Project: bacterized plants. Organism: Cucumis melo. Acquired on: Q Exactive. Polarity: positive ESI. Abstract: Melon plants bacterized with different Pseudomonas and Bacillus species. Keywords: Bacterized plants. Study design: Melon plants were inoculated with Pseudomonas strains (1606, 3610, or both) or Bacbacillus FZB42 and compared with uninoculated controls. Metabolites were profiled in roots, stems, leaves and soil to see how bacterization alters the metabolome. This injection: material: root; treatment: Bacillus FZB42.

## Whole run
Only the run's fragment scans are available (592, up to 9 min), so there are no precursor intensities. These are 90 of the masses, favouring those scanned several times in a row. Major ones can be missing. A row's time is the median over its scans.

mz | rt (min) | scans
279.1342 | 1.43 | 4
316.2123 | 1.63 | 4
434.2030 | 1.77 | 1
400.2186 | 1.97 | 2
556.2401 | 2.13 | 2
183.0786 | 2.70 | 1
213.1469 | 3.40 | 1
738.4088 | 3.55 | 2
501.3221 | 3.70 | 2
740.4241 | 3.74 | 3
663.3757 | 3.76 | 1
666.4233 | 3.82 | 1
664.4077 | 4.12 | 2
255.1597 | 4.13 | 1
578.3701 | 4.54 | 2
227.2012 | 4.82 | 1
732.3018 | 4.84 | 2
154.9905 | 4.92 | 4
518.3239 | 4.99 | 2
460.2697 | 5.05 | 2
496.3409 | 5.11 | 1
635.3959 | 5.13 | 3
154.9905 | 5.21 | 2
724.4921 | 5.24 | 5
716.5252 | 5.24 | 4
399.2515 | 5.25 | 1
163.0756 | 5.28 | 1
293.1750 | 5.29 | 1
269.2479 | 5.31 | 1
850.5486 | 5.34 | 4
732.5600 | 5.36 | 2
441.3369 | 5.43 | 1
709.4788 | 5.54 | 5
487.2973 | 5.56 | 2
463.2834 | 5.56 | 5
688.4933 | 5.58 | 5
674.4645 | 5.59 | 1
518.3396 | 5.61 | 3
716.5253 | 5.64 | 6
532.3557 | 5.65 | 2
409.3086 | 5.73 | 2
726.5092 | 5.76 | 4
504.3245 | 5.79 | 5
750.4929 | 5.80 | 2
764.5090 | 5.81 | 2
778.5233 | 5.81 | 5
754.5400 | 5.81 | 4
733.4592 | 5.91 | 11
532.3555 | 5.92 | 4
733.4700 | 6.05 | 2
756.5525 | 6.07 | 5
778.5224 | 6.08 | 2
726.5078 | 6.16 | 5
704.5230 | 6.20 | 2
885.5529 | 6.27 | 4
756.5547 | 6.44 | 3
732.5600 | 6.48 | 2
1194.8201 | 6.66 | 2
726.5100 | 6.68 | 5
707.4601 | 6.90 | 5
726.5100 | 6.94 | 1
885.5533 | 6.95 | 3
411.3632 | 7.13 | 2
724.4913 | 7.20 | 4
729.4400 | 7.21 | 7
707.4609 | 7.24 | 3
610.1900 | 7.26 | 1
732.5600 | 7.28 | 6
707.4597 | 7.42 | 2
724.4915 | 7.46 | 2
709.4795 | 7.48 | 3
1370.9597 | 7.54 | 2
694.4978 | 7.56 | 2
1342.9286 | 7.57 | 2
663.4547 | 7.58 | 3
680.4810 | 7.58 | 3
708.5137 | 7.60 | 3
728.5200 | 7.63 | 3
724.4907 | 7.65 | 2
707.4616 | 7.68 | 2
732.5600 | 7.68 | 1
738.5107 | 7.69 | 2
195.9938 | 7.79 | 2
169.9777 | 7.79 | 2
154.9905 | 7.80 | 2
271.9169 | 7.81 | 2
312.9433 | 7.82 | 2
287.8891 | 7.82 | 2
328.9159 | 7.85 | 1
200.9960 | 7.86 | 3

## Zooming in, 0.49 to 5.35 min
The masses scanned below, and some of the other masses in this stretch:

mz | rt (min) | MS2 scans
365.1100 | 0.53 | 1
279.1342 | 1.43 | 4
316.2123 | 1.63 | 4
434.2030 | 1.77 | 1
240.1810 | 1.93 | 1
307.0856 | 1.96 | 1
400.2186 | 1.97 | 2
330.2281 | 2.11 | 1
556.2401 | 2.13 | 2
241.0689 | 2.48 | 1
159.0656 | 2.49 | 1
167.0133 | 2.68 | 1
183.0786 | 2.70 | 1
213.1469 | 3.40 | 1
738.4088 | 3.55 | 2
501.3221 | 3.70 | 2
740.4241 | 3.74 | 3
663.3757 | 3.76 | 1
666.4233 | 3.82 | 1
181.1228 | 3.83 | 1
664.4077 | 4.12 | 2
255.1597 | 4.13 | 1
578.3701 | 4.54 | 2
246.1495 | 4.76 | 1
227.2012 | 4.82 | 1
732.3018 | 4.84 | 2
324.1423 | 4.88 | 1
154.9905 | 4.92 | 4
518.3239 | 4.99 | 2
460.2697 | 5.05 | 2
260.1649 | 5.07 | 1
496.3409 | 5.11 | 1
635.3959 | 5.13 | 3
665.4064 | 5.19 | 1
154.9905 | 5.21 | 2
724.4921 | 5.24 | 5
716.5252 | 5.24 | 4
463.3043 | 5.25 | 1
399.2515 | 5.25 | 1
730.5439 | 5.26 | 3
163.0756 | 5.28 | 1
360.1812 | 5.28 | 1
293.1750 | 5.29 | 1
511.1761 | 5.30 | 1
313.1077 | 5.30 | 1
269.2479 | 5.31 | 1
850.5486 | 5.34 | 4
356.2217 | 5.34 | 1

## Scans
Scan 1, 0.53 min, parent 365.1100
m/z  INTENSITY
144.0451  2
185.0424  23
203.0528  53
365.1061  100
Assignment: Candidate ion formulas, none certain: C15H17N4O7+ 0.30. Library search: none.

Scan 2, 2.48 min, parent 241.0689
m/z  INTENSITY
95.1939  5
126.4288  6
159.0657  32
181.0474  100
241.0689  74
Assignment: triacetin, CC(=O)OCC(COC(C)=O)OC(C)=O; C9H14O6, [M+Na]+. No standard was run.
Candidates for C9H14O6 [M+Na]+, with the chance of each:
- triacetin, CC(=O)OCC(COC(C)=O)OC(C)=O 0.91
- not listed 0.09
Assigned peaks:
- 241.0689 = precursor
- 181.0474 = C7H10NaO4+ loss of C2H4O2
- 159.0657 = C7H11O4+ loss of C2H3NaO2

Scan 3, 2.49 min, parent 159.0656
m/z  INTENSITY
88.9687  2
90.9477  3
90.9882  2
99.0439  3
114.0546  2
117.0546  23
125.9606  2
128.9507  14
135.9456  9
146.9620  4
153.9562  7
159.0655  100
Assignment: Likely inorganic or metal-containing ion. A better scan would help confirm this.

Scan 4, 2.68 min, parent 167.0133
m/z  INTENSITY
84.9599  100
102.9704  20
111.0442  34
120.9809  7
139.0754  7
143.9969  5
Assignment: Likely calcium adduct ion: CaC5H7N2O2+.

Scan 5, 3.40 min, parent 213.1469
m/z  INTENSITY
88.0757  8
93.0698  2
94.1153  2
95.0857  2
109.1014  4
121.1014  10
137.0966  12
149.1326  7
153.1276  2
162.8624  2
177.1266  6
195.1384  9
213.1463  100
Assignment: Precursor loses 2 H2O to 177.1266. Fragments with one fitting formula: 153.1276 C10H17O+, 149.1326 C11H17+, 137.0966 C9H13O+, 121.1014 C9H13+, 109.1014 C8H13+, 95.0857 C7H11+, 93.0698 C7H9+. Formula: undetermined. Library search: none.

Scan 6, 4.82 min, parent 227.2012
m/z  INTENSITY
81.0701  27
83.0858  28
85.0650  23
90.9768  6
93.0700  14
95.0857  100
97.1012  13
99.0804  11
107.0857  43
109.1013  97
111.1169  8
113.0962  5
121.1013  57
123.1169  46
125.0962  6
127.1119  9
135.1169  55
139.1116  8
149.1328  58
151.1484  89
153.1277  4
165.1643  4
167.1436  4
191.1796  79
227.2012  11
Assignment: The ion is C14H27O2+.
Assigned peaks:
- 227.2012 = precursor
- 191.1796 = C14H23+ loss of 2 H2O
- 167.1436 = C11H19O+ loss of C3H8O
- 165.1643 = C12H21+ loss of C2H6O2
- 153.1277 = C10H17O+ loss of C4H10O
- 151.1484 = C11H19+ loss of C3H8O2
- 149.1328 = C11H17+
- 139.1116 = C9H15O+ loss of C5H12O
- 127.1119 = C8H15O+
- 125.0962 = C8H13O+
- 123.1169 = C9H15+
- 121.1013 = C9H13+
- 113.0962 = C7H13O+
- 111.1169 = C8H15+
- 109.1013 = C8H13+
- 107.0857 = C8H11+
- 99.0804 = C6H11O+
- 97.1012 = C7H13+
- 95.0857 = C7H11+
- 93.0700 = C7H9+
- 85.0650 = C5H9O+
- 83.0858 = C6H11+
- 81.0701 = C6H9+

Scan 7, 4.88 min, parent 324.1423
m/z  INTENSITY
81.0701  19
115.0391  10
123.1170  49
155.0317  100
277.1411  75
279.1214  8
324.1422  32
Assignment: Ion C14H23NNaO6+, likely [M+Na]+ of C14H23NO6; structure open.
Assigned peaks:
- 324.1422 = precursor
- 279.1214 = C13H20NaO5+ loss of CH3NO
- 155.0317 = C5H8NaO4+
- 123.1170 = C9H15+
- 115.0391 = C5H7O3+
- 81.0701 = C6H9+

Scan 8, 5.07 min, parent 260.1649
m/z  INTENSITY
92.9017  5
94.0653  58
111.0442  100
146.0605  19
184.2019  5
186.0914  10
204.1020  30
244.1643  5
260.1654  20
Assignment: Ion C16H22NO2+, likely [M+H]+ of C16H21NO2; structure open.
Assigned peaks:
- 260.1654 = precursor
- 204.1020 = C12H14NO2+ loss of C4H8
- 186.0914 = C12H12NO+ loss of C4H10O
- 146.0605 = C9H8NO+
- 111.0442 = C6H7O2+
- 94.0653 = C6H8N+

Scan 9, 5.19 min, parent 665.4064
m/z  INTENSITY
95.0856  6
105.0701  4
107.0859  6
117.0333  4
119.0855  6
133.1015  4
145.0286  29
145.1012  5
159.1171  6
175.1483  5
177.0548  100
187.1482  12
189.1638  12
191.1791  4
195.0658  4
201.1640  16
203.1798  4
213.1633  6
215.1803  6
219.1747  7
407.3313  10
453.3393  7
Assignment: Ion C40H57O8+, likely [M+H]+ of C40H56O8; structure open.
Candidates for C40H56O8 [M+H]+, with the chance of each:
- 3-O-trans-Feruloyleuscaphic acid, COc1cc(C=CC(=O)OC2C(O)CC3(C)C(CCC4(C)C3CC=C3C5C(C(=O)O)(CCC(C)C5(C)O)CCC34C)C2(C)C)ccc1O 0.14
- COc1cc(C=CC(=O)OCC2(C)C(O)C(O)CC3(C)C2CCC2(C)C3CC=C3C4CC(C)(C)CCC4(C(=O)O)CCC32C)ccc1O (in silico) 0.03
- not listed 0.83
Assigned peaks:
- 453.3393 = C30H45O3+
- 407.3313 = C29H43O+
- 219.1747 = C15H23O+
- 215.1803 = C16H23+
- 213.1633 = C16H21+
- 203.1798 = C15H23+
- 201.1640 = C15H21+
- 195.0658 = C10H11O4+
- 191.1791 = C14H23+
- 189.1638 = C14H21+
- 187.1482 = C14H19+
- 177.0548 = C10H9O3+
- 175.1483 = C13H19+
- 159.1171 = C12H15+
- 145.1012 = C11H13+
- 145.0286 = C9H5O2+
- 133.1015 = C10H13+
- 119.0855 = C9H11+
- 117.0333 = C8H5O+
- 107.0859 = C8H11+
- 105.0701 = C8H9+
- 95.0856 = C7H11+

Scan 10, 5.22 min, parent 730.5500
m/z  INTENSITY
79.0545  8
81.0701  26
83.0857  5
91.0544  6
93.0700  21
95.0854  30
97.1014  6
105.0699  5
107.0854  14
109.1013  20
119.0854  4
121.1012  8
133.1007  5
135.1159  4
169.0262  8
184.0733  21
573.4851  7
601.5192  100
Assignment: Fragments with one fitting formula: 121.1012 C9H13+, 109.1013 C8H13+, 107.0854 C8H11+, 97.1014 C7H13+, 95.0854 C7H11+, 93.0700 C7H9+, 91.0544 C7H7+, 81.0701 C6H9+, 79.0545 C6H7+. Formula: undetermined. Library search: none.

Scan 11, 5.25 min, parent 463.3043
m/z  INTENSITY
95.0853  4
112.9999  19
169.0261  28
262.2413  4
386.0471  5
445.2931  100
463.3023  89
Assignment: Tentative composition C25H44NaO6+.
Assigned peaks:
- 463.3023 = precursor
- 445.2931 = C25H42NaO5+ loss of H2O
- 95.0853 = C7H11+

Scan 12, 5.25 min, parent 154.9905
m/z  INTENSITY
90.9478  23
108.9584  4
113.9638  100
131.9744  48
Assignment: Likely inorganic or metal-containing ion.

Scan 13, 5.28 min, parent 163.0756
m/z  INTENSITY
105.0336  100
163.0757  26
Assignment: Ion C10H11O2+, likely [M+H]+ of C10H10O2; structure open. A better scan would help confirm this.
Candidates for C10H10O2 [M+H]+, with the chance of each:
- Allyl benzoate, C=CCOC(=O)c1ccccc1 0.31
- Benzoylacetone, CC(=O)CC(=O)c1ccccc1 0.19
- 1-(7-methoxycyclohepta-1,3,4,6-tetraen-1-yl)ethanone, COC1=CC=C=CC=C1C(C)=O 0.13
- not listed 0.37
Assigned peaks:
- 163.0757 = precursor
- 105.0336 = C7H5O+ loss of C3H6O

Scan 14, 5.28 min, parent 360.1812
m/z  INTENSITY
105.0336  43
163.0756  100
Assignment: [M+NH4]+ of C20H22O5; best candidate, uncertain: Di(propylene glycol) dibenzoate, CC(COCC(C)OC(=O)c1ccccc1)OC(=O)c1ccccc1.
Candidates for C20H22O5 [M+NH4]+, with the chance of each:
- Di(propylene glycol) dibenzoate, CC(COCC(C)OC(=O)c1ccccc1)OC(=O)c1ccccc1 0.62
- 2-(2-benzoyloxypropoxy)propyl benzoate, CC(COC(=O)c1ccccc1)OCC(C)OC(=O)c1ccccc1 0.14
- 2-(1-benzoyloxypropan-2-yloxy)propyl benzoate, CC(COC(=O)c1ccccc1)OC(C)COC(=O)c1ccccc1 0.06
- 3-(3-benzoyloxypropoxy)propyl benzoate, O=C(OCCCOCCCOC(=O)c1ccccc1)c1ccccc1 0.04
- not listed 0.14
Assigned peaks:
- 163.0756 = C10H11O2+
- 105.0336 = C7H5O+

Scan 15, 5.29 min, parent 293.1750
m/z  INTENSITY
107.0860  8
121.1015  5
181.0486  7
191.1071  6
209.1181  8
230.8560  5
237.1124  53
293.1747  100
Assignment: Ion C17H25O4+, likely [M+H]+ of C17H24O4; structure open. A better scan would help confirm this.
Assigned peaks:
- 293.1747 = precursor
- 237.1124 = C13H17O4+ loss of C4H8
- 209.1181 = C12H17O3+ loss of C5H8O
- 191.1071 = C12H15O2+
- 121.1015 = C9H13+
- 107.0860 = C8H11+

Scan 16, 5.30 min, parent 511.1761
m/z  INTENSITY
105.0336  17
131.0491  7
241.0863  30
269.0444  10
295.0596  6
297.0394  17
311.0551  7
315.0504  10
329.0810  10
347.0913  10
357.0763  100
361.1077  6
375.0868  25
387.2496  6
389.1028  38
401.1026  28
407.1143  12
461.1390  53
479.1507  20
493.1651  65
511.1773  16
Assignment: Ion C31H27O7+, likely [M+H]+ of C31H26O7; structure open.
Assigned peaks:
- 511.1773 = precursor
- 493.1651 = C31H25O6+ loss of H2O
- 479.1507 = C30H23O6+ loss of CH4O
- 461.1390 = C30H21O5+
- 407.1143 = C23H19O7+
- 401.1026 = C24H17O6+
- 389.1028 = C23H17O6+
- 375.0868 = C22H15O6+
- 361.1077 = C22H17O5+
- 357.0763 = C22H13O5+
- 347.0913 = C21H15O5+
- 329.0810 = C21H13O4+
- 315.0504 = C16H11O7+
- 311.0551 = C17H11O6+
- 297.0394 = C16H9O6+
- 295.0596 = C17H11O5+
- 269.0444 = C15H9O5+
- 241.0863 = C15H13O3+
- 131.0491 = C9H7O+
- 105.0336 = C7H5O+

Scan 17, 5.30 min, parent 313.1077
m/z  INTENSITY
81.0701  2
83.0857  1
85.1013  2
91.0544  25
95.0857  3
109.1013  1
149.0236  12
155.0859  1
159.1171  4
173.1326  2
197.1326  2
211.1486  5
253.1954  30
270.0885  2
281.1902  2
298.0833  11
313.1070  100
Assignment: Ion C18H17O5+, likely [M+H]+ of C18H16O5; structure open.
Assigned peaks:
- 313.1070 = precursor
- 298.0833 = C17H14O5+•
- 197.1326 = C15H17+
- 155.0859 = C12H11+
- 149.0236 = C8H5O3+
- 95.0857 = C7H11+
- 91.0544 = C7H7+
- 83.0857 = C6H11+
- 81.0701 = C6H9+

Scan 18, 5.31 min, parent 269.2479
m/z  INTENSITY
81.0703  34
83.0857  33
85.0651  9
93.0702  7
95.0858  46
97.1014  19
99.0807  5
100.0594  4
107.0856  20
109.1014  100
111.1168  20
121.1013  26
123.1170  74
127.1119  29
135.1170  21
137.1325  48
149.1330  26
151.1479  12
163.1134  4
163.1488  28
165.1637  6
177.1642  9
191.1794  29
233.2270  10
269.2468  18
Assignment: Ion C17H33O2+, likely [M+H]+ of C17H32O2; structure open.
Assigned peaks:
- 269.2468 = precursor
- 233.2270 = C17H29+ loss of 2 H2O
- 191.1794 = C14H23+
- 165.1637 = C12H21+
- 151.1479 = C11H19+
- 137.1325 = C10H17+
- 135.1170 = C10H15+
- 127.1119 = C8H15O+
- 123.1170 = C9H15+
- 121.1013 = C9H13+
- 111.1168 = C8H15+
- 109.1014 = C8H13+
- 107.0856 = C8H11+
- 99.0807 = C6H11O+
- 97.1014 = C7H13+
- 95.0858 = C7H11+
- 93.0702 = C7H9+
- 85.0651 = C5H9O+
- 83.0857 = C6H11+
- 81.0703 = C6H9+

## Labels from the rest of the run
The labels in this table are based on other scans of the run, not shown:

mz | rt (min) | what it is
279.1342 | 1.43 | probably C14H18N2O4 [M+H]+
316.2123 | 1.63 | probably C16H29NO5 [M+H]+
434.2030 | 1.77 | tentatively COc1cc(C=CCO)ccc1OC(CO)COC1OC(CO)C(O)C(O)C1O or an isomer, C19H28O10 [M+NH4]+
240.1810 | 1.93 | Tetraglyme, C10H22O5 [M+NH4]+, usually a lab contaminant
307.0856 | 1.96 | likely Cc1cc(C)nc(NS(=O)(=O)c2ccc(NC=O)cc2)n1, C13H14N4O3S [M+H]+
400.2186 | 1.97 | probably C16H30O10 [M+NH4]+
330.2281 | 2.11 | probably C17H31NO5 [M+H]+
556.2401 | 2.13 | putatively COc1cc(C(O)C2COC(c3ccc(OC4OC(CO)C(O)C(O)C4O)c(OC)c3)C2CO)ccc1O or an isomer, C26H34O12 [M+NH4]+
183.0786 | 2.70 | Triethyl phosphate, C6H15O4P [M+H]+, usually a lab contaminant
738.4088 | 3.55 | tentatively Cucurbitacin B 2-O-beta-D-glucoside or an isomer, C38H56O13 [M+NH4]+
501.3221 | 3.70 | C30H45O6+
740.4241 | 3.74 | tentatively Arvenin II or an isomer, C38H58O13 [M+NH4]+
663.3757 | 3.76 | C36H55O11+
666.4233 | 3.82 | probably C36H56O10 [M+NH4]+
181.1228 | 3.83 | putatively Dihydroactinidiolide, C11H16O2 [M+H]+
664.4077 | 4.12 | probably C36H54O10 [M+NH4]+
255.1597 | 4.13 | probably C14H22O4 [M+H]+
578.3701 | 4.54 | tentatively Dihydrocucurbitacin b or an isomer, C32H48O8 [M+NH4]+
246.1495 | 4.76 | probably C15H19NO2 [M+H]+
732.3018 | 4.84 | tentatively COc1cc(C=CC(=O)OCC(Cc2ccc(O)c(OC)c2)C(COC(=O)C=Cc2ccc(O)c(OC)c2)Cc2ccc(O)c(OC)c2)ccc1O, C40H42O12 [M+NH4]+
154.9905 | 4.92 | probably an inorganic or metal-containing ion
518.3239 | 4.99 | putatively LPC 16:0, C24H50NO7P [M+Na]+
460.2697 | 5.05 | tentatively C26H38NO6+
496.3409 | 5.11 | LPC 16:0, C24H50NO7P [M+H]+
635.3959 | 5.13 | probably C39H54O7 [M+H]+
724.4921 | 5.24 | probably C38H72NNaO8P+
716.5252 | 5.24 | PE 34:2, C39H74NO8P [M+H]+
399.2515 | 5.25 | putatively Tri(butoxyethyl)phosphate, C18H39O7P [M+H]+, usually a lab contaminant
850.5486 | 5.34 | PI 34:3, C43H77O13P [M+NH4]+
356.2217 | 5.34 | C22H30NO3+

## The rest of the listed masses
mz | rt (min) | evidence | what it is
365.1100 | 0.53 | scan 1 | unlabelled
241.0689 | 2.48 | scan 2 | triacetin, C9H14O6 [M+Na]+
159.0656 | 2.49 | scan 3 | probably an inorganic or metal-containing ion
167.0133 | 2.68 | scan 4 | probably a calcium adduct ion
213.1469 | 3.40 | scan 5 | unlabelled
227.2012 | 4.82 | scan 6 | C14H27O2+
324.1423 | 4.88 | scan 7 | probably C14H23NO6 [M+Na]+
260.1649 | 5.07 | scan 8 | probably C16H21NO2 [M+H]+
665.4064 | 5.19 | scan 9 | probably C40H56O8 [M+H]+
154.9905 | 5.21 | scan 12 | probably an inorganic or metal-containing ion
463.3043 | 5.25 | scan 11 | tentatively C25H44NaO6+
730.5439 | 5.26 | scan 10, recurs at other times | unlabelled (perhaps background, or a peak's tail)
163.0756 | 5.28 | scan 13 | probably C10H10O2 [M+H]+
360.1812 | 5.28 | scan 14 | tentatively Di(propylene glycol) dibenzoate, C20H22O5 [M+NH4]+, usually a lab contaminant
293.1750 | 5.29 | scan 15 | probably C17H24O4 [M+H]+
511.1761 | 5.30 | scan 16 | probably C31H26O7 [M+H]+
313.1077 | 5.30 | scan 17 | probably C18H16O5 [M+H]+
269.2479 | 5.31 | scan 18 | probably C17H32O2 [M+H]+